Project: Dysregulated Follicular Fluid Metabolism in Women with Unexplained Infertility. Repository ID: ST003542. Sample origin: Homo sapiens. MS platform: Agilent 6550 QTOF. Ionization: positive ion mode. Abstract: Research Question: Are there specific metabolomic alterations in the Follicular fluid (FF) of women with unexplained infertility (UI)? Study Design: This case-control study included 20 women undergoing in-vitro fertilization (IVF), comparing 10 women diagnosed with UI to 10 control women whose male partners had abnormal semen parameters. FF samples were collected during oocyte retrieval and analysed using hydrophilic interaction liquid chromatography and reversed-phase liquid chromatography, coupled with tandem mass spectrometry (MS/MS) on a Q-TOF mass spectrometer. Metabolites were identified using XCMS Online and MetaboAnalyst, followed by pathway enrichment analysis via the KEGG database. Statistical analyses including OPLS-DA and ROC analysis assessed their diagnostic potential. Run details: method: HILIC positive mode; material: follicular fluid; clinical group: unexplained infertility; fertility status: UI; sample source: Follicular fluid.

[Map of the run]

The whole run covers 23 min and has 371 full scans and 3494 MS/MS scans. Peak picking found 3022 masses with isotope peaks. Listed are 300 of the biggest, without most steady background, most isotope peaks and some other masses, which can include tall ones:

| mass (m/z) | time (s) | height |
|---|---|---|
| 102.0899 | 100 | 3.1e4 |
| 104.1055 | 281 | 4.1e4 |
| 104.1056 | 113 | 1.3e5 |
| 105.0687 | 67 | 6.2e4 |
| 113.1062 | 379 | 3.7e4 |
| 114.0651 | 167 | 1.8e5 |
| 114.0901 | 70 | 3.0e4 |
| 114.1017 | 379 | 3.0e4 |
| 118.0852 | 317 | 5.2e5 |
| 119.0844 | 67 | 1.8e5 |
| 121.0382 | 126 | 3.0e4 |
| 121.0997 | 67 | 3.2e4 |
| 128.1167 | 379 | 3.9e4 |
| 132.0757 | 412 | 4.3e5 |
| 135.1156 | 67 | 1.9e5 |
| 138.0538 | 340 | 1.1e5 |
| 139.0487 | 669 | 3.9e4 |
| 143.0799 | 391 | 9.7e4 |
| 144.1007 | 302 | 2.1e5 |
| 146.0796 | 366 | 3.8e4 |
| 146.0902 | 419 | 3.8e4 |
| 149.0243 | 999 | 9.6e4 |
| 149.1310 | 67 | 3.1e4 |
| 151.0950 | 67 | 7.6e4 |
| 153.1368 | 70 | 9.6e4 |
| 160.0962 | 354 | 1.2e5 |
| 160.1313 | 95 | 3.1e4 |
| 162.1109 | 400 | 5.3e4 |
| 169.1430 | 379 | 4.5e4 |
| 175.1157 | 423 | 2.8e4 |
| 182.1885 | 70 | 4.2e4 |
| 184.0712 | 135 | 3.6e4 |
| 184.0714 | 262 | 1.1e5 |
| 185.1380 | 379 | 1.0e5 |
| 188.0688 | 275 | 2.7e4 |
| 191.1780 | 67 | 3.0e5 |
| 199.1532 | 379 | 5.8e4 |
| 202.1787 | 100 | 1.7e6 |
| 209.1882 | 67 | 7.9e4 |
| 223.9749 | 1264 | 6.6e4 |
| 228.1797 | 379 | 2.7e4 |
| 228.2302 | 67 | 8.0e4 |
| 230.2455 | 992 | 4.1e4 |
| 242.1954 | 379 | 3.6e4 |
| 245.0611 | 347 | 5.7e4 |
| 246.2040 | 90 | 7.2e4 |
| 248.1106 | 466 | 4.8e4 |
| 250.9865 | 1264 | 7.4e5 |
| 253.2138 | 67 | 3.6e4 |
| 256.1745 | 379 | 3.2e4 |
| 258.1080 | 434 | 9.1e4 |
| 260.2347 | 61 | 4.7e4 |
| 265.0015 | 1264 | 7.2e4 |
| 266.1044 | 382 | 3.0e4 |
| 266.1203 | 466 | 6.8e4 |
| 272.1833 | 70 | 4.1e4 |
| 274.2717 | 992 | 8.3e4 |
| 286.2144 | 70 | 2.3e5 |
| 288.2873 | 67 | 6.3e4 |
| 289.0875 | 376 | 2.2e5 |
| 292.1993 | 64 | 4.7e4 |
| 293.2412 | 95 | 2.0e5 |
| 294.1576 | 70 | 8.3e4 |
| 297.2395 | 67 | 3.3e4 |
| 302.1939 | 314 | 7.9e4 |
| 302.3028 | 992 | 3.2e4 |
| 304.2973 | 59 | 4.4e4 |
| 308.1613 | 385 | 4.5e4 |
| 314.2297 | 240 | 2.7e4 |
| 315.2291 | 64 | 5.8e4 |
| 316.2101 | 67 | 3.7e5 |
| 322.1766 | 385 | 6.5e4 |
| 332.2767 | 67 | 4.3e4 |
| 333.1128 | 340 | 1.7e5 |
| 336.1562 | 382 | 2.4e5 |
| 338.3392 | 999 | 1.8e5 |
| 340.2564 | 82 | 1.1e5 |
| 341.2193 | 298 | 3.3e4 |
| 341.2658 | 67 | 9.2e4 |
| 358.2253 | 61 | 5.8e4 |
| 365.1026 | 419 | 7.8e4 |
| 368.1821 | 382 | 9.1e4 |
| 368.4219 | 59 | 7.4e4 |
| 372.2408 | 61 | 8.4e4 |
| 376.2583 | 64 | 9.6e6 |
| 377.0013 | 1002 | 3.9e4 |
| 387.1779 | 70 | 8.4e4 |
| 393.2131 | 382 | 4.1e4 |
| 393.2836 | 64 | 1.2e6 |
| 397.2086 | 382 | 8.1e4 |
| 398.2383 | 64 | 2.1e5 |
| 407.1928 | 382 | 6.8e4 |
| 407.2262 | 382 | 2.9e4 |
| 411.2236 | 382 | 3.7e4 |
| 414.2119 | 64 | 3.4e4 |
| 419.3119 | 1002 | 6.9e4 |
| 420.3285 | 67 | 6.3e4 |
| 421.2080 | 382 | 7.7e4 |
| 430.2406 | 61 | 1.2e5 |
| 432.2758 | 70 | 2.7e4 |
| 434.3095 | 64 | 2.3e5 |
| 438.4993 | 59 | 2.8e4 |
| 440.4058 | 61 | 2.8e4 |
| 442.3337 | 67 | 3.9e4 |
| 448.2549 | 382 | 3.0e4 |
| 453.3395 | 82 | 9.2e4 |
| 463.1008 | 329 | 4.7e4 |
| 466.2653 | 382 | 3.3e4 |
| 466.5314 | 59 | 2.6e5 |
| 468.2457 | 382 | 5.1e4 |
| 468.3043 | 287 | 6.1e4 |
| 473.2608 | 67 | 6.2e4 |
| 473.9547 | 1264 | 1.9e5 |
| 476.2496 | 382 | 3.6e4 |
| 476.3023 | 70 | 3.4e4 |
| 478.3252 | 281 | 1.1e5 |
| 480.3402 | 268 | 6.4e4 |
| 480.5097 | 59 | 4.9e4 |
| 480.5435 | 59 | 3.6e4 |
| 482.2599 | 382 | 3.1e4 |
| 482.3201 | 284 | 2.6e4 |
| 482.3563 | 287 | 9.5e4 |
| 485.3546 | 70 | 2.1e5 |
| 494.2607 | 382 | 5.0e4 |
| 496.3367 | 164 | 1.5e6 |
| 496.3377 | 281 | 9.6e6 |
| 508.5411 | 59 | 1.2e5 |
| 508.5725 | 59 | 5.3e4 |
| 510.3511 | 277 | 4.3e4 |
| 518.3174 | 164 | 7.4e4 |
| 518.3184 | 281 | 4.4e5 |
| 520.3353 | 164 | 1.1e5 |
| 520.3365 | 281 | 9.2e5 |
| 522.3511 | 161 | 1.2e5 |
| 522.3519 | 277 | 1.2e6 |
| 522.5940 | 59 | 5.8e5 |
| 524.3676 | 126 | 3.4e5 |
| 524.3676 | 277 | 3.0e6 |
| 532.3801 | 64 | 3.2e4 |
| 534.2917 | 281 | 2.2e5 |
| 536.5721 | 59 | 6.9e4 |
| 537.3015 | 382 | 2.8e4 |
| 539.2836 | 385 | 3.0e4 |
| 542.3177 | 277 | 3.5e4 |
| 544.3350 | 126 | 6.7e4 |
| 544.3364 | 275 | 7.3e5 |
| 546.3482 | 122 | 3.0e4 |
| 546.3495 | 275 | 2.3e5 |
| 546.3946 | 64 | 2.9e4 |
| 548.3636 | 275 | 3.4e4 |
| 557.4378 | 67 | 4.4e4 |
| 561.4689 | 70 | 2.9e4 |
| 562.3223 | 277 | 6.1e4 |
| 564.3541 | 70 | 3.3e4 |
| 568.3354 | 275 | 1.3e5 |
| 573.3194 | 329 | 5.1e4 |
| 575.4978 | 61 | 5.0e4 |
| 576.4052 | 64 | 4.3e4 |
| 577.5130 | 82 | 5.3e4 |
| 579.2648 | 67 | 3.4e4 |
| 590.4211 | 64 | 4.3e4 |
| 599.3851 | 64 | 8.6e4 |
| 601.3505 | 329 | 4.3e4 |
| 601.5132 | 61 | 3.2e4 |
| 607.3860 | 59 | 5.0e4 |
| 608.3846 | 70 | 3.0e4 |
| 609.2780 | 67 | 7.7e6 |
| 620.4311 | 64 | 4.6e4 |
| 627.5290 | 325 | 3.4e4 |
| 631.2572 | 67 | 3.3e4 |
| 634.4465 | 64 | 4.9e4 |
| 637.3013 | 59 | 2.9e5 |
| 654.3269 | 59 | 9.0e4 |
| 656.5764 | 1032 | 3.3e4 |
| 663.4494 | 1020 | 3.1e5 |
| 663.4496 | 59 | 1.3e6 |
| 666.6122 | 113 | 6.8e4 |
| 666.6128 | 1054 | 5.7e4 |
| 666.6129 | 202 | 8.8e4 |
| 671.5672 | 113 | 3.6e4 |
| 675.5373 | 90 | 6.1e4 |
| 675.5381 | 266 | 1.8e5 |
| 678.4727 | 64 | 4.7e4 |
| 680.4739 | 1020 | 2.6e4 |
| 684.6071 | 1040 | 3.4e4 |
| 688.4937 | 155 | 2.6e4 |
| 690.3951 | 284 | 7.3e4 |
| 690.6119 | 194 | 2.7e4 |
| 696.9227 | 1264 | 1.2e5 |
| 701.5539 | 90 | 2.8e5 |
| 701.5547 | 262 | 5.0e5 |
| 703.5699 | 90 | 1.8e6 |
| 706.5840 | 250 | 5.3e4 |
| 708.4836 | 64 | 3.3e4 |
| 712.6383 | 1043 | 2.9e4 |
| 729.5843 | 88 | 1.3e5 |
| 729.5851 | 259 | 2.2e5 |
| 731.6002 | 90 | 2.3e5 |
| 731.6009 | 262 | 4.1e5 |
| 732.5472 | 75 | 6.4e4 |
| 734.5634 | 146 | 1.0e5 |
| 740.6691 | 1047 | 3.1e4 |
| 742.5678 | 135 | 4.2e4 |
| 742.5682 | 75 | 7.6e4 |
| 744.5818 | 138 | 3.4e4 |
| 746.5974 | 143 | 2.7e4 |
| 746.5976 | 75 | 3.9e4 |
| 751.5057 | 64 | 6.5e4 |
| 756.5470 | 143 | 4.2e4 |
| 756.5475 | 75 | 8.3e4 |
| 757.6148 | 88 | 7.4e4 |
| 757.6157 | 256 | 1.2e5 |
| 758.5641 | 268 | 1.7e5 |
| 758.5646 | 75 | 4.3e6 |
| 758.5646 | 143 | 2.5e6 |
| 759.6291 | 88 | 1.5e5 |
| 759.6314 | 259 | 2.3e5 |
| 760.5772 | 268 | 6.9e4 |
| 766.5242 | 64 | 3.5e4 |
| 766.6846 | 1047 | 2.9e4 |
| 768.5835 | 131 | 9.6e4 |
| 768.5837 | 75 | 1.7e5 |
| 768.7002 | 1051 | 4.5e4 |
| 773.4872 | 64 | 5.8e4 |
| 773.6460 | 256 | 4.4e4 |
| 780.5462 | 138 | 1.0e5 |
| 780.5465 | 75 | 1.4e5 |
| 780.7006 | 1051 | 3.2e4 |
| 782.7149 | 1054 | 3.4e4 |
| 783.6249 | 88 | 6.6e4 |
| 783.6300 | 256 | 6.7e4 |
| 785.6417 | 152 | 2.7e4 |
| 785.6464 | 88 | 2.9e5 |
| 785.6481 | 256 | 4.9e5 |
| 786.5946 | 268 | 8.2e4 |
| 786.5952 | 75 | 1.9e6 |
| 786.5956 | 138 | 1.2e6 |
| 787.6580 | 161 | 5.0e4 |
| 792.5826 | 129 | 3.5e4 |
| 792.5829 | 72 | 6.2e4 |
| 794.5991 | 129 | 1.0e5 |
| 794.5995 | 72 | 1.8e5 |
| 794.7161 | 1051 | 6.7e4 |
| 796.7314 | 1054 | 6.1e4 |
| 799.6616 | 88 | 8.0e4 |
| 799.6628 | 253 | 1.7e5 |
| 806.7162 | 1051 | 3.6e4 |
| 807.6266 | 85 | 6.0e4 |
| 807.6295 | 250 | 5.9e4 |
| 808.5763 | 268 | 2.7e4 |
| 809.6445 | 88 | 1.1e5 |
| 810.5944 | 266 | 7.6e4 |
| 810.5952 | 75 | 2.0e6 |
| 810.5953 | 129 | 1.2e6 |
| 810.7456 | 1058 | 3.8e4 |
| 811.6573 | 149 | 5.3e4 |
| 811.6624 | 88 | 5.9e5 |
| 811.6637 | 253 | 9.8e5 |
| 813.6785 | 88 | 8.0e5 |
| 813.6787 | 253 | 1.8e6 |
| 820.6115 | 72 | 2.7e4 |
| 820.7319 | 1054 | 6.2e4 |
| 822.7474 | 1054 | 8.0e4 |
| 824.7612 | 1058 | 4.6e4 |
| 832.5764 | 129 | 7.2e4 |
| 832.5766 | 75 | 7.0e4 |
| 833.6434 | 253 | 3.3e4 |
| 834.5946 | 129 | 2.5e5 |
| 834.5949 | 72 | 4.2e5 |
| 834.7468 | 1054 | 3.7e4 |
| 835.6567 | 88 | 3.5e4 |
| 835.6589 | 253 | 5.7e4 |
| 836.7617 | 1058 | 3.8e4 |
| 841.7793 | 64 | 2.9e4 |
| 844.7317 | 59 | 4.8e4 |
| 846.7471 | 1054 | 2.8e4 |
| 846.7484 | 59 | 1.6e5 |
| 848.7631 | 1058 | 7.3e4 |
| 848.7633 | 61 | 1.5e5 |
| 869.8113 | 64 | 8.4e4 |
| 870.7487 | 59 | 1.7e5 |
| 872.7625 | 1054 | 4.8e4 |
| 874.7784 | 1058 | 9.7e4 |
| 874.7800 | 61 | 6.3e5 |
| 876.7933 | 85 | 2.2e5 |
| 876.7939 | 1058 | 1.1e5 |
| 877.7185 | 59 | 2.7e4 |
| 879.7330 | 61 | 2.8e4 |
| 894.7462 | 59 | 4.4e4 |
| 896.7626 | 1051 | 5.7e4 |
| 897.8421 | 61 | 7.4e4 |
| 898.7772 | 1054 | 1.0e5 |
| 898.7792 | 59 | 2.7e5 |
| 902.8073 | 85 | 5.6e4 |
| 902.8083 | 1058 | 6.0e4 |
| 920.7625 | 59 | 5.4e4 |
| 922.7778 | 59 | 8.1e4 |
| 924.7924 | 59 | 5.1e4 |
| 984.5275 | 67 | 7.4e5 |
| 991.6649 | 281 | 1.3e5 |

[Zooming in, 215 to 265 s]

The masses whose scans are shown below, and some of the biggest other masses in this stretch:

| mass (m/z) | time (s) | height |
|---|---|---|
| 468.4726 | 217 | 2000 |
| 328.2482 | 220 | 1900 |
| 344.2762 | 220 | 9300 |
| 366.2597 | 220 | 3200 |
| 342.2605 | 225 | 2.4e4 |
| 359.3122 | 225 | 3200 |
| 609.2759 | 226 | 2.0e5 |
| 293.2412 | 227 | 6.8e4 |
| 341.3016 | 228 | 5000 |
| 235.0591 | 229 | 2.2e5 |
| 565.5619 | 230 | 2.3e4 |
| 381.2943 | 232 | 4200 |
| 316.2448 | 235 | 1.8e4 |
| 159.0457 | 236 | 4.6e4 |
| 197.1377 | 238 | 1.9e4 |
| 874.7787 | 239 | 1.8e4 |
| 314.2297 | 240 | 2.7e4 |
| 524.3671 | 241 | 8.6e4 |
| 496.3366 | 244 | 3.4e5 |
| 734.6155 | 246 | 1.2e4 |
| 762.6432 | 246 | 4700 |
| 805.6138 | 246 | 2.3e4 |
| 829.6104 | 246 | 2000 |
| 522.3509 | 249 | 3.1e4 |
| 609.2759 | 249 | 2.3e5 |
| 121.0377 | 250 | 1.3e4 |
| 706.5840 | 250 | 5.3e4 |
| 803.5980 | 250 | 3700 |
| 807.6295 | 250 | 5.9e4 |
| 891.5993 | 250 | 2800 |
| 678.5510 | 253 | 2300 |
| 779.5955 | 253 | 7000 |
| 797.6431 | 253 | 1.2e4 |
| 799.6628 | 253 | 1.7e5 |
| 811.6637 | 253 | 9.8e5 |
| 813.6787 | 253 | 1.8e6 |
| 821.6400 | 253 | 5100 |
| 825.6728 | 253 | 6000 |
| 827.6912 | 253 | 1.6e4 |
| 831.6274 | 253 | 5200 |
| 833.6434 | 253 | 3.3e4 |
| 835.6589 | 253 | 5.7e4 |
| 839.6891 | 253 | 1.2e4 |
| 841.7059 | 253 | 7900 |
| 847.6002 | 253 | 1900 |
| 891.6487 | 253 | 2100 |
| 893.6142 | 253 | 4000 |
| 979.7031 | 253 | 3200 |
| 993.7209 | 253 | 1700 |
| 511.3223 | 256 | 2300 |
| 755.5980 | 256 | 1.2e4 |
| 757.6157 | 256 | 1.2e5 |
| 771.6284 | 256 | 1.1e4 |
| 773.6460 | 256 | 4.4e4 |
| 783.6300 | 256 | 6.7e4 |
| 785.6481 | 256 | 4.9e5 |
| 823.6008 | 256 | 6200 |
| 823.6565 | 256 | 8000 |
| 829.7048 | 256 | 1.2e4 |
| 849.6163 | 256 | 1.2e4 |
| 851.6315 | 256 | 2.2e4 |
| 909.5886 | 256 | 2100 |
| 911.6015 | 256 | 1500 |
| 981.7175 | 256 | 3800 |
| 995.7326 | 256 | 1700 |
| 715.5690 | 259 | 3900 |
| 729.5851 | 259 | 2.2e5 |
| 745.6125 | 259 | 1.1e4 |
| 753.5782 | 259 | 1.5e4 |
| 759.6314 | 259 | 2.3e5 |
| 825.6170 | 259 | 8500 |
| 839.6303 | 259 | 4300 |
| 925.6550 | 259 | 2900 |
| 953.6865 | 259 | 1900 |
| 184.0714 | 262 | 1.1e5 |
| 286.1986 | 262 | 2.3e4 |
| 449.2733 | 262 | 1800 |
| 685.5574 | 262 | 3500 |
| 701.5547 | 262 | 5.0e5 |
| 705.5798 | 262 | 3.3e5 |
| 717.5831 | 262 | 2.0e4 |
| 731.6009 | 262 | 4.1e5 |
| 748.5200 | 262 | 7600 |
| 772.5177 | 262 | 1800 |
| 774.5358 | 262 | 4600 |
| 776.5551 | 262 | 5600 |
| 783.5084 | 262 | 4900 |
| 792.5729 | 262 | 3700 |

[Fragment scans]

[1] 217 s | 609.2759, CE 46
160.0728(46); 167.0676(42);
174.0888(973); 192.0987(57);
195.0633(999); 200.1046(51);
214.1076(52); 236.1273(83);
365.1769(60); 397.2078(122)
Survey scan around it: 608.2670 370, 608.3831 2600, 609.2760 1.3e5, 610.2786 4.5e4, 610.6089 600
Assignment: Reserpine, COC(=O)C1C2CC3c4[nH]c5cc(OC)ccc5c4CCN3CC2CC(OC(=O)c2cc(OC)c(OC)c(OC)c2)C1OC or a close isomer (C33H40N2O9, [M+H]+).
Assigned peaks: 167.0676 C9H11O3+; 174.0888 C11H12NO+; 195.0633 C10H11O4+; 200.1046 C13H14NO+; 365.1769 C16H29O9+; 397.2078 C23H29N2O4+
Chance of each structure for C33H40N2O9 [M+H]+: Reserpine, COC(=O)C1C2CC3c4[nH]c5cc(OC)ccc5c4CCN3CC2CC(OC(=O)c2cc(OC)c(OC)c(OC)c2)C1OC: 0.45; Methoserpidine, COC(=O)C1C2CC3c4[nH]c5ccc(OC)cc5c4CCN3CC2CC(OC(=O)c2cc(OC)c(OC)c(OC)c2)C1OC: 0.09; other: 0.46

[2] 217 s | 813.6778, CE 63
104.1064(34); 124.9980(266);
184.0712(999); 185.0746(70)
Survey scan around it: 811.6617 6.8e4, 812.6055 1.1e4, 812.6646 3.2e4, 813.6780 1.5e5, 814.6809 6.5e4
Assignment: Level 3: SM 42:2;O2 | C47H93N2O6P | [M+H]+.
Assigned peaks: 124.9980 C2H6O4P+; 184.0712 C5H15NO4P+

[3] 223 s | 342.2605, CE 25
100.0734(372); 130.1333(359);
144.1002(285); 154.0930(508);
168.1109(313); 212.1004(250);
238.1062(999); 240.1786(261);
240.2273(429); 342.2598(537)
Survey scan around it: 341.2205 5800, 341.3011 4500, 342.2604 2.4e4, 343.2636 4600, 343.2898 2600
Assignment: By mass alone: 144.1002 C7H14NO2+.

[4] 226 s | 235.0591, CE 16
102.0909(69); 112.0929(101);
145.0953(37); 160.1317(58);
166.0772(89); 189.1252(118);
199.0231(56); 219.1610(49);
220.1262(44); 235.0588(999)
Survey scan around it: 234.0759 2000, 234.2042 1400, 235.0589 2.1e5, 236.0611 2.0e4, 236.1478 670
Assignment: Unassigned.

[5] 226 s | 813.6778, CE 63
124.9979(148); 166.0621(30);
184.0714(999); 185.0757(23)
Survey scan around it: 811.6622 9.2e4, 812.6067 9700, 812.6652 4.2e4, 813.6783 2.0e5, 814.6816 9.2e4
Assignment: Lipid SM 42:2;O2 (C47H93N2O6P, [M+H]+); chains and positions are not fixed.
Assigned peaks: 124.9979 C2H6O4P+; 184.0714 C5H15NO4P+

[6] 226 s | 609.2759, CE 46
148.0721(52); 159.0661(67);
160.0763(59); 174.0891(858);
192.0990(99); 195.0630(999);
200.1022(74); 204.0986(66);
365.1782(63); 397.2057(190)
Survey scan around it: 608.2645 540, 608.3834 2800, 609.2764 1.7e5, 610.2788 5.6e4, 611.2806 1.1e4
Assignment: Formula C33H40N2O9, ion [M+H]+. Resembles Reserpine (COC(=O)C1C2CC3c4[nH]c5cc(OC)ccc5c4CCN3CC2CC(OC(=O)c2cc(OC)c(OC)c(OC)c2)C1OC) but not peak for peak; possibly an isomer.
Assigned peaks: 174.0891 C11H12NO+; 192.0990 C11H14NO2+; 195.0630 C10H11O4+; 204.0986 C12H14NO2+

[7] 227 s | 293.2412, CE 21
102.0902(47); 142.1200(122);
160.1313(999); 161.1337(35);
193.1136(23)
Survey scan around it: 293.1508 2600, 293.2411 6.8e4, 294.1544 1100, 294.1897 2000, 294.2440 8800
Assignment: Tentatively Edetol, CC(O)CN(CCN(CC(C)O)CC(C)O)CC(C)O (C14H32N2O4, [M+H]+). The call may need more than this one scan.
Assigned peaks: 102.0902 C5H12NO+; 160.1313 C8H18NO2+
Chance of each structure for C14H32N2O4 [M+H]+: Edetol, CC(O)CN(CCN(CC(C)O)CC(C)O)CC(C)O: 0.63; other: 0.37

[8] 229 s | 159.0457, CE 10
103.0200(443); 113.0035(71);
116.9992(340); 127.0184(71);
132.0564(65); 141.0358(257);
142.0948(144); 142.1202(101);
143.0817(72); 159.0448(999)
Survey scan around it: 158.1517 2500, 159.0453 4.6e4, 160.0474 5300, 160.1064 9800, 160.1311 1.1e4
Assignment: Neutral losses: H2O to 141.0358, CH4O to 127.0184, C3H6 to 116.9992, C2H6O to 113.0035.

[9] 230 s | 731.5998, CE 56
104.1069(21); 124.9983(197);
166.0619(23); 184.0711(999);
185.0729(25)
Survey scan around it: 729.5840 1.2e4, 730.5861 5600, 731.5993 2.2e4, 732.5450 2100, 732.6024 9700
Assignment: SM 36:1;O2, C41H83N2O6P, [M+H]+; sphingomyelin by its class-specific fragments.
Assigned peaks: 124.9983 C2H6O4P+; 184.0711 C5H15NO4P+

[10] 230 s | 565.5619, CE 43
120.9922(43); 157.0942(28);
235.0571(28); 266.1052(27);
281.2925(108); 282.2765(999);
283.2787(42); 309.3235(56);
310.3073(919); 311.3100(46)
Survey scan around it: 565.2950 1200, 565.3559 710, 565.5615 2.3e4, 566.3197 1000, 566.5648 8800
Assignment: Likely N-[2-(hexadecanoylamino)ethyl]octadecanamide, CCCCCCCCCCCCCCCCCC(=O)NCCNC(=O)CCCCCCCCCCCCCCC or a close isomer (C36H72N2O2, [M+H]+).
Assigned peaks: 281.2925 C18H37N2+; 282.2765 C18H36NO+; 309.3235 C20H41N2+; 310.3073 C20H40NO+

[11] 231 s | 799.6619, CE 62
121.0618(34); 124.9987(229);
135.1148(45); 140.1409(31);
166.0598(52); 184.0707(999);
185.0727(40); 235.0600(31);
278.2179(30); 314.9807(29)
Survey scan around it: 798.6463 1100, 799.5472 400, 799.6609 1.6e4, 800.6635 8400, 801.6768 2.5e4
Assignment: sphingomyelin; SM 41:2;O2; C46H91N2O6P; [M+H]+.
Assigned peaks: 124.9987 C2H6O4P+; 135.1148 C10H15+; 184.0707 C5H15NO4P+

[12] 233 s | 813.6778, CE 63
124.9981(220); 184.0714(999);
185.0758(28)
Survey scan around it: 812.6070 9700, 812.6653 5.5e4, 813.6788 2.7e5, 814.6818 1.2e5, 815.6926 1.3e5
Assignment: Lipid: SM 42:2;O2 (C47H93N2O6P, [M+H]+).
Assigned peaks: 124.9981 C2H6O4P+; 184.0714 C5H15NO4P+

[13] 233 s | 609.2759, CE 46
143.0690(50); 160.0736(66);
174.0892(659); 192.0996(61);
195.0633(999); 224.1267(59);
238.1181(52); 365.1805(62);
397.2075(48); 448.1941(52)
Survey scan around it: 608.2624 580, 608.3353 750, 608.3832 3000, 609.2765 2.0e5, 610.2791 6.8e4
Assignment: C33H40N2O9, [M+H]+: Reserpine or an isomer (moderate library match). COC(=O)C1C2CC3c4[nH]c5cc(OC)ccc5c4CCN3CC2CC(OC(=O)c2cc(OC)c(OC)c(OC)c2)C1OC.
Assigned peaks: 160.0736 C10H10NO+; 174.0892 C11H12NO+; 192.0996 C11H14NO2+; 195.0633 C10H11O4+; 397.2075 C23H29N2O4+

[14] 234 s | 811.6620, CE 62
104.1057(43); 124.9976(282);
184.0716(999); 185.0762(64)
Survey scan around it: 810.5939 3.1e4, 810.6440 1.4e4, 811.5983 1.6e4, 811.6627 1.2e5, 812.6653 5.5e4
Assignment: Level 3: SM 42:3;O2 | C47H91N2O6P | [M+H]+.
Assigned peaks: 104.1057 C5H14NO+; 184.0716 C5H15NO4P+

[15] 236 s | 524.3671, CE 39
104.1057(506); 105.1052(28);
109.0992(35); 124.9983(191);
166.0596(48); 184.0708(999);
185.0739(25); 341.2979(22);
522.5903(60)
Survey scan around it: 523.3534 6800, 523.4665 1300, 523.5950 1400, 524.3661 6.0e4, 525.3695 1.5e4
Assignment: lysophosphatidylcholine; LPC 18:0; C26H54NO7P; [M+H]+.
Assigned peaks: 104.1057 C5H14NO+; 124.9983 C2H6O4P+; 184.0708 C5H15NO4P+

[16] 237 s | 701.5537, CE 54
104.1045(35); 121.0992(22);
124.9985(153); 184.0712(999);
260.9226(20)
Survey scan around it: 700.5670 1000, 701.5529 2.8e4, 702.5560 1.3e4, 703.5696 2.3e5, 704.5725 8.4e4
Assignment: Fragments are those of a sphingomyelin. Mass fits SM 34:2;O2, C39H77N2O6P, as [M+H]+.
Assigned peaks: 124.9985 C2H6O4P+; 184.0712 C5H15NO4P+

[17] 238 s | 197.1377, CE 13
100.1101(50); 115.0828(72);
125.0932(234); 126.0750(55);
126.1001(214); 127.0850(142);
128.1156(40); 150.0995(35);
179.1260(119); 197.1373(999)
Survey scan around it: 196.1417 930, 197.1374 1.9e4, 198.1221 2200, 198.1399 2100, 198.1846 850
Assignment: Neutral losses: H2O to 179.1260. By mass alone: 127.0850 C6H11N2O+.

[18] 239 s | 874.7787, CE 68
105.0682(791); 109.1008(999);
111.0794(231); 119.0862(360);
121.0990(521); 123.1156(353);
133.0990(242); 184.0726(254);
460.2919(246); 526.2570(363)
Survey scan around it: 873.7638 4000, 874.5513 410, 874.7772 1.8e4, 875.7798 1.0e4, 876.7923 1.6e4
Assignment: Best ion formula, uncertain: C55H104NO6+.
Assigned peaks: 105.0682 C8H9+; 109.1008 C8H13+; 111.0794 C7H11O+; 121.0990 C9H13+; 123.1156 C9H15+; 133.0990 C10H13+

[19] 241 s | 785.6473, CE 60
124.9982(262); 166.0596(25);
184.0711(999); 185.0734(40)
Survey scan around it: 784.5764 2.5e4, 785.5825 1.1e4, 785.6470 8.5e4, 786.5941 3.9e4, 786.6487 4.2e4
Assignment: Lipid: SM 40:2;O2 (C45H89N2O6P, [M+H]+). Sum composition; the individual chains are not resolved.
Assigned peaks: 124.9982 C2H6O4P+; 184.0711 C5H15NO4P+

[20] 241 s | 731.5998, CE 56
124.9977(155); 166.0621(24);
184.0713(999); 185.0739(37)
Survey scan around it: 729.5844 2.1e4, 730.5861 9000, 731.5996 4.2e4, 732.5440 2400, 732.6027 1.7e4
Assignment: sphingomyelin; SM 36:1;O2; C41H83N2O6P; [M+H]+.
Assigned peaks: 184.0713 C5H15NO4P+

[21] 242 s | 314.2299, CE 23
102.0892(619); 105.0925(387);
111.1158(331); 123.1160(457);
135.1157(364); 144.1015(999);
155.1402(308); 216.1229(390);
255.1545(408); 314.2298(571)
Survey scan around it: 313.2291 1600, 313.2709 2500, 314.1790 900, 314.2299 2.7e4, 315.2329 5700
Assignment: Best ion formula, uncertain: C17H32NO4+. This scan alone may not settle the call.

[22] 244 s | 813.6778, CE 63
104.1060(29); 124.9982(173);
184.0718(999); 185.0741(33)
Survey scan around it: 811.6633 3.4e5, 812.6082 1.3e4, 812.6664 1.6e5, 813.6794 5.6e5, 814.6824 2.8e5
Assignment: sphingomyelin; SM 42:2;O2; C47H93N2O6P; [M+H]+.
Assigned peaks: 124.9982 C2H6O4P+; 184.0718 C5H15NO4P+

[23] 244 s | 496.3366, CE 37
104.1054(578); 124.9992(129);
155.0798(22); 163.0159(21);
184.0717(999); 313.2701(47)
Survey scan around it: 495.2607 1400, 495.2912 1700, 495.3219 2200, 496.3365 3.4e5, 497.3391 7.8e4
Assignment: Level 3: LPC 16:0 | C24H50NO7P | [M+H]+.
Assigned peaks: 104.1054 C5H14NO+; 124.9992 C2H6O4P+; 184.0717 C5H15NO4P+; 313.2701 C19H37O3+

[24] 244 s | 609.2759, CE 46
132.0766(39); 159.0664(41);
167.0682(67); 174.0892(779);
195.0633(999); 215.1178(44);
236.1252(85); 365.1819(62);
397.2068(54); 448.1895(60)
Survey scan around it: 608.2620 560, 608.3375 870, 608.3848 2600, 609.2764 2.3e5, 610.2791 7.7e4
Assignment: C33H40N2O9, [M+H]+: Reserpine or an isomer (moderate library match). COC(=O)C1C2CC3c4[nH]c5cc(OC)ccc5c4CCN3CC2CC(OC(=O)c2cc(OC)c(OC)c(OC)c2)C1OC.
Assigned peaks: 167.0682 C9H11O3+; 174.0892 C11H12NO+; 195.0633 C10H11O4+; 236.1252 C13H18NO3+; 365.1819 C22H25N2O3+; 397.2068 C23H29N2O4+

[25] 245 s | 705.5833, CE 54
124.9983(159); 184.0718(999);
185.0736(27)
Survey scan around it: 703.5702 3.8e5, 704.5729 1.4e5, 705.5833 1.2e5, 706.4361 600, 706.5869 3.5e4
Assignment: Ion formula C39H82N2O6P+; adduct and structure open.
Assigned peaks: 124.9983 C2H6O4P+; 184.0718 C5H15NO4P+

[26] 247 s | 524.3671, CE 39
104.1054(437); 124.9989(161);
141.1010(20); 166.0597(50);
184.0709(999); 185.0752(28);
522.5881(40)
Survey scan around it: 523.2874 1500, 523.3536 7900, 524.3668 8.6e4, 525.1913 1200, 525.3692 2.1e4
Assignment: LPC 18:0, C26H54NO7P, [M+H]+; lysophosphatidylcholine by its class-specific fragments.
Assigned peaks: 104.1054 C5H14NO+; 124.9989 C2H6O4P+; 184.0709 C5H15NO4P+

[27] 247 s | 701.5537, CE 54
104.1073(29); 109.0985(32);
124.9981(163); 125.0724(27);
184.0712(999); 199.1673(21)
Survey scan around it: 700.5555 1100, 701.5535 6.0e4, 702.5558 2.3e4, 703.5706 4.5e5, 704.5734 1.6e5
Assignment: sphingomyelin; SM 34:2;O2; C39H77N2O6P; [M+H]+.
Assigned peaks: 124.9981 C2H6O4P+; 184.0712 C5H15NO4P+

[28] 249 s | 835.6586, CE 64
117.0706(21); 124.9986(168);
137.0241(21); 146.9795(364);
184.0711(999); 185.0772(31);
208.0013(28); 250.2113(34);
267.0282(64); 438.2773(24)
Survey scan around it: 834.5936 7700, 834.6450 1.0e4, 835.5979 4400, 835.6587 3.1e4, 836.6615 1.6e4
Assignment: This mass peaks at the same time as that of scan 2, and the two masses fit one molecule, C47H93N2O6P, as [M+H]+ there and [M+Na]+ here. So this ion is probably C47H93N2NaO6P+.

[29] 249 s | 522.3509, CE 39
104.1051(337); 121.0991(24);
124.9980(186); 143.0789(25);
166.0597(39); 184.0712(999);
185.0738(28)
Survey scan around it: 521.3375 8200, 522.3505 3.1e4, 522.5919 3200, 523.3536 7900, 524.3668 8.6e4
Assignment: Lipid: LPC 18:1 (C26H52NO7P, [M+H]+).
Assigned peaks: 104.1051 C5H14NO+; 124.9980 C2H6O4P+; 184.0712 C5H15NO4P+

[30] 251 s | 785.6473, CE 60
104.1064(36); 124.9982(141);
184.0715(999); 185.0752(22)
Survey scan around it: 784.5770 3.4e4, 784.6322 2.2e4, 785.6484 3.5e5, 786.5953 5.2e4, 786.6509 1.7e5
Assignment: Lipid SM 40:2;O2 (C45H89N2O6P, [M+H]+); chains and positions are not fixed.
Assigned peaks: 124.9982 C2H6O4P+; 184.0715 C5H15NO4P+

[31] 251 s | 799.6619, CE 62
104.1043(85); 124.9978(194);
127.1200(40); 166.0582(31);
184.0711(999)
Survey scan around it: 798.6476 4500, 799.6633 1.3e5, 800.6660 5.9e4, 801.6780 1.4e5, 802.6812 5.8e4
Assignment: sphingomyelin; SM 41:2;O2; C46H91N2O6P; [M+H]+.
Assigned peaks: 124.9978 C2H6O4P+; 184.0711 C5H15NO4P+

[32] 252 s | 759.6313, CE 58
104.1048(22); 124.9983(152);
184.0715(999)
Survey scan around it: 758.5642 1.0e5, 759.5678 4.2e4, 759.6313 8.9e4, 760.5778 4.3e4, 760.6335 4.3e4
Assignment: SM 38:1;O2, C43H87N2O6P, [M+H]+; sphingomyelin by its class-specific fragments.
Assigned peaks: 124.9983 C2H6O4P+; 184.0715 C5H15NO4P+

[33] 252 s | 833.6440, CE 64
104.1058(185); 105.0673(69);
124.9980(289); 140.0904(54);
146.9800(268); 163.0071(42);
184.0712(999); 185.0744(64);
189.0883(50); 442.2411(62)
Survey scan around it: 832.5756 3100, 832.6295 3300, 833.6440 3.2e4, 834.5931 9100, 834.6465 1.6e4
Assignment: This mass peaks at the same time as that of scan 14, and the two masses fit one molecule, C47H91N2O6P, as [M+H]+ there and [M+Na]+ here. That would make the ion C47H91N2NaO6P+.
Assigned peaks: 104.1058 C5H14NO+; 146.9800 C2H5NaO4P+; 189.0883 C12H13O2+

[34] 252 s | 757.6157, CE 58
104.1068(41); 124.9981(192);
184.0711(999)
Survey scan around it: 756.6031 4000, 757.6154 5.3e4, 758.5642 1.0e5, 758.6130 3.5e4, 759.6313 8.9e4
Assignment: [M+H]+ of SM 38:2;O2, C43H85N2O6P (rule-based lipid annotation).
Assigned peaks: 104.1068 C5H14NO+; 124.9981 C2H6O4P+; 184.0711 C5H15NO4P+

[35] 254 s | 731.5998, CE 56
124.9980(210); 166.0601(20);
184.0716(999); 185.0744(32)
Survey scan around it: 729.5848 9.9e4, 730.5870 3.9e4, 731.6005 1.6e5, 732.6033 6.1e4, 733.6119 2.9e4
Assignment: sphingomyelin; SM 36:1;O2; C41H83N2O6P; [M+H]+.
Assigned peaks: 124.9980 C2H6O4P+; 184.0716 C5H15NO4P+

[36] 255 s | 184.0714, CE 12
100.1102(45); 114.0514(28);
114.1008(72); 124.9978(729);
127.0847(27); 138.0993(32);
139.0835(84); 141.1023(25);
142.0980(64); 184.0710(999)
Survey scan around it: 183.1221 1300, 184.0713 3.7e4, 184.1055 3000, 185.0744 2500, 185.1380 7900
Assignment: This mass peaks at the same time as that of scan 9, which has this ion among its fragments, so it may be a piece broken off in the ion source. Without that clue: Ion formula C5H15NO4P+; adduct and structure open. May be an in-source fragment.
Assigned peaks: 124.9978 C2H6O4P+ (C3H9N lost); 184.0710 C5H15NO4P+ (precursor)

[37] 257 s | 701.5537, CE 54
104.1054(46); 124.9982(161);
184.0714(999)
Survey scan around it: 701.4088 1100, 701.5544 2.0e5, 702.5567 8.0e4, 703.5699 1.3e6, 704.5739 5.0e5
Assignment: Lipid SM 34:2;O2 (C39H77N2O6P, [M+H]+); chains and positions are not fixed.
Assigned peaks: 104.1054 C5H14NO+; 124.9982 C2H6O4P+; 184.0714 C5H15NO4P+

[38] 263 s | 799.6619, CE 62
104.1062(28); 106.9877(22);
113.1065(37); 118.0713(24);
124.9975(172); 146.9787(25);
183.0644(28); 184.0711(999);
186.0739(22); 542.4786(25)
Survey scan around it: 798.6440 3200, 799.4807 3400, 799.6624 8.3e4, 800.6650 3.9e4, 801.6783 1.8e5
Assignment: Lipid SM 41:2;O2 (C46H91N2O6P, [M+H]+); chains and positions are not fixed.
Assigned peaks: 184.0711 C5H15NO4P+

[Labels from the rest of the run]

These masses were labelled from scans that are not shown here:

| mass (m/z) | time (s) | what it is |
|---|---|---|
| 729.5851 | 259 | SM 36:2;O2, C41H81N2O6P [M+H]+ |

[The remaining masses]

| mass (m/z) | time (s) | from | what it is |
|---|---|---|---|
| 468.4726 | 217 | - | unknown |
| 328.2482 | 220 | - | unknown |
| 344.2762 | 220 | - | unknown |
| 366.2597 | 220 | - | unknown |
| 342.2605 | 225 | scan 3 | unknown |
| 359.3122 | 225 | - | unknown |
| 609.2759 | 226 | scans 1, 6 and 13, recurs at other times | Reserpine or an isomer, C33H40N2O9 [M+H]+, often an added standard (perhaps background, or a peak's tail) |
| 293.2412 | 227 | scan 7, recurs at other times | tentatively Edetol, C14H32N2O4 [M+H]+, usually a lab contaminant (perhaps background, or a peak's tail) |
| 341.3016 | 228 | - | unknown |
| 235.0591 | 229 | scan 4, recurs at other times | unknown (perhaps background, or a peak's tail) |
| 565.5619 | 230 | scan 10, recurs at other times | likely N-[2-(hexadecanoylamino)ethyl]octadecanamide or an isomer, C36H72N2O2 [M+H]+, usually a lab contaminant (perhaps background, or a peak's tail) |
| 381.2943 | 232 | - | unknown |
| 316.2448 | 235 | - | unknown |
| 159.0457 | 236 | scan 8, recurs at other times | unknown (perhaps background, or a peak's tail) |
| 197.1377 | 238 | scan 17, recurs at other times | unknown (perhaps background, or a peak's tail) |
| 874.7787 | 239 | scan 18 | tentatively C55H104NO6+ |
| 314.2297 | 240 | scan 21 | tentatively C17H32NO4+ |
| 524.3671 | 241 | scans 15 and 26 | LPC 18:0, C26H54NO7P [M+H]+ |
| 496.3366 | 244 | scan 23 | LPC 16:0, C24H50NO7P [M+H]+ |
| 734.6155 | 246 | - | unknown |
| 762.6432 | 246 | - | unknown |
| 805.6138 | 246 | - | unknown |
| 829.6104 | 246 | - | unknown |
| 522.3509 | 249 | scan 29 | LPC 18:1, C26H52NO7P [M+H]+ |
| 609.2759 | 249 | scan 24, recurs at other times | tentatively Reserpine or an isomer, C33H40N2O9 [M+H]+, often an added standard (perhaps background, or a peak's tail) |
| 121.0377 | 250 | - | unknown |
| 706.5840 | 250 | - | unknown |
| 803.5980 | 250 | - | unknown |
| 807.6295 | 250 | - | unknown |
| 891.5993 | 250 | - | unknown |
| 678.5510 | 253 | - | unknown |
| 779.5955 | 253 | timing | probably [M+Na]+ of the molecule that gives 757.6157 (SM 38:2;O2) |
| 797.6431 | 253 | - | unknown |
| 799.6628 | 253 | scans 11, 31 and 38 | SM 41:2;O2, C46H91N2O6P [M+H]+ |
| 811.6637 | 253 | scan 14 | SM 42:3;O2, C47H91N2O6P [M+H]+ |
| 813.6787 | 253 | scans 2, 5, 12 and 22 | SM 42:2;O2, C47H93N2O6P [M+H]+ |
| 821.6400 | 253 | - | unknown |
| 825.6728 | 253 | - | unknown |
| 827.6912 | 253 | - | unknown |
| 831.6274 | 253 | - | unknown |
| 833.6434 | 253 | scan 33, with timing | probably [M+Na]+ of the molecule that gives 811.6637 (SM 42:3;O2) |
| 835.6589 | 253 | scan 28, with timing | probably [M+Na]+ of the molecule that gives 813.6787 (SM 42:2;O2) |
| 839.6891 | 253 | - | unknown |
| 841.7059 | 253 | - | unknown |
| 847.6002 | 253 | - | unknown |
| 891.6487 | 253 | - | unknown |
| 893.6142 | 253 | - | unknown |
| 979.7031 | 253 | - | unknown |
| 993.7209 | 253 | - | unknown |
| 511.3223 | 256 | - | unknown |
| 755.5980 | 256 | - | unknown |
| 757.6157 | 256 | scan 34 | SM 38:2;O2, C43H85N2O6P [M+H]+ |
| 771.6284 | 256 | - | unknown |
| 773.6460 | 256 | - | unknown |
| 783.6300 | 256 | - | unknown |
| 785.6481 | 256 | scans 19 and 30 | SM 40:2;O2, C45H89N2O6P [M+H]+ |
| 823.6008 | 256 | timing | probably [M+K]+ of the molecule that gives 785.6481 (SM 40:2;O2) |
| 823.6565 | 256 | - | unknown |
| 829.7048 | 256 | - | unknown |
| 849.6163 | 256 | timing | probably [M+K]+ of the molecule that gives 811.6637 (SM 42:3;O2) |
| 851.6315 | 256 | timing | probably [M+K]+ of the molecule that gives 813.6787 (SM 42:2;O2) |
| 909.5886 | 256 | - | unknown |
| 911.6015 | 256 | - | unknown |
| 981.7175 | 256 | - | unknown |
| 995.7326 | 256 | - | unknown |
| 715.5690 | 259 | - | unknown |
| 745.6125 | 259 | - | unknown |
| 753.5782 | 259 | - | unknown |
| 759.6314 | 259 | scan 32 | SM 38:1;O2, C43H87N2O6P [M+H]+ |
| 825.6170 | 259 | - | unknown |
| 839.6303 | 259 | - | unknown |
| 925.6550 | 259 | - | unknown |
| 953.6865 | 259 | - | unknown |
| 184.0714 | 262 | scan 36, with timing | C5H15NO4P+, probably an in-source fragment of the molecule that gives 701.5547 (SM 34:2;O2) |
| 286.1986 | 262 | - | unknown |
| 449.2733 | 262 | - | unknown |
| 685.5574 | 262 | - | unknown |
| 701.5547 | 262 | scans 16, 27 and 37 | SM 34:2;O2, C39H77N2O6P [M+H]+ |
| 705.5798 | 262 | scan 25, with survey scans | probably an isotope peak of 703.5701, and not the ion that its scan alone suggests |
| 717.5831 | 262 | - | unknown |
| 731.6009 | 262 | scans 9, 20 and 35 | SM 36:1;O2, C41H83N2O6P [M+H]+ |
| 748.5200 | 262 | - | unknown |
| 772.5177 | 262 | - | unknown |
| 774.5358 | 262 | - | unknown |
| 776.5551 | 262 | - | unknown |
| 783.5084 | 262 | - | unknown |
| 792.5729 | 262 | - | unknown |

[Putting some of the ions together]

- At 253 s, 3 masses probably come from one molecule, SM 42:2;O2 (C47H93N2O6P): 813.6787 [M+H]+, 835.6589 [M+Na]+ and 851.6315 [M+K]+.
- At 253 s, 3 masses probably come from one molecule, SM 42:3;O2 (C47H91N2O6P): 811.6637 [M+H]+, 833.6434 [M+Na]+ and 849.6163 [M+K]+.
- At 256 s, 2 masses probably come from one molecule, SM 40:2;O2 (C45H89N2O6P): 785.6481 [M+H]+ and 823.6008 [M+K]+.
- At 256 s, 2 masses probably come from one molecule, SM 38:2;O2 (C43H85N2O6P): 757.6157 [M+H]+ and 779.5955 [M+Na]+.
- At 262 s, 2 masses probably come from one molecule, SM 34:2;O2 (C39H77N2O6P): 701.5547 [M+H]+ and 184.0714 fragment.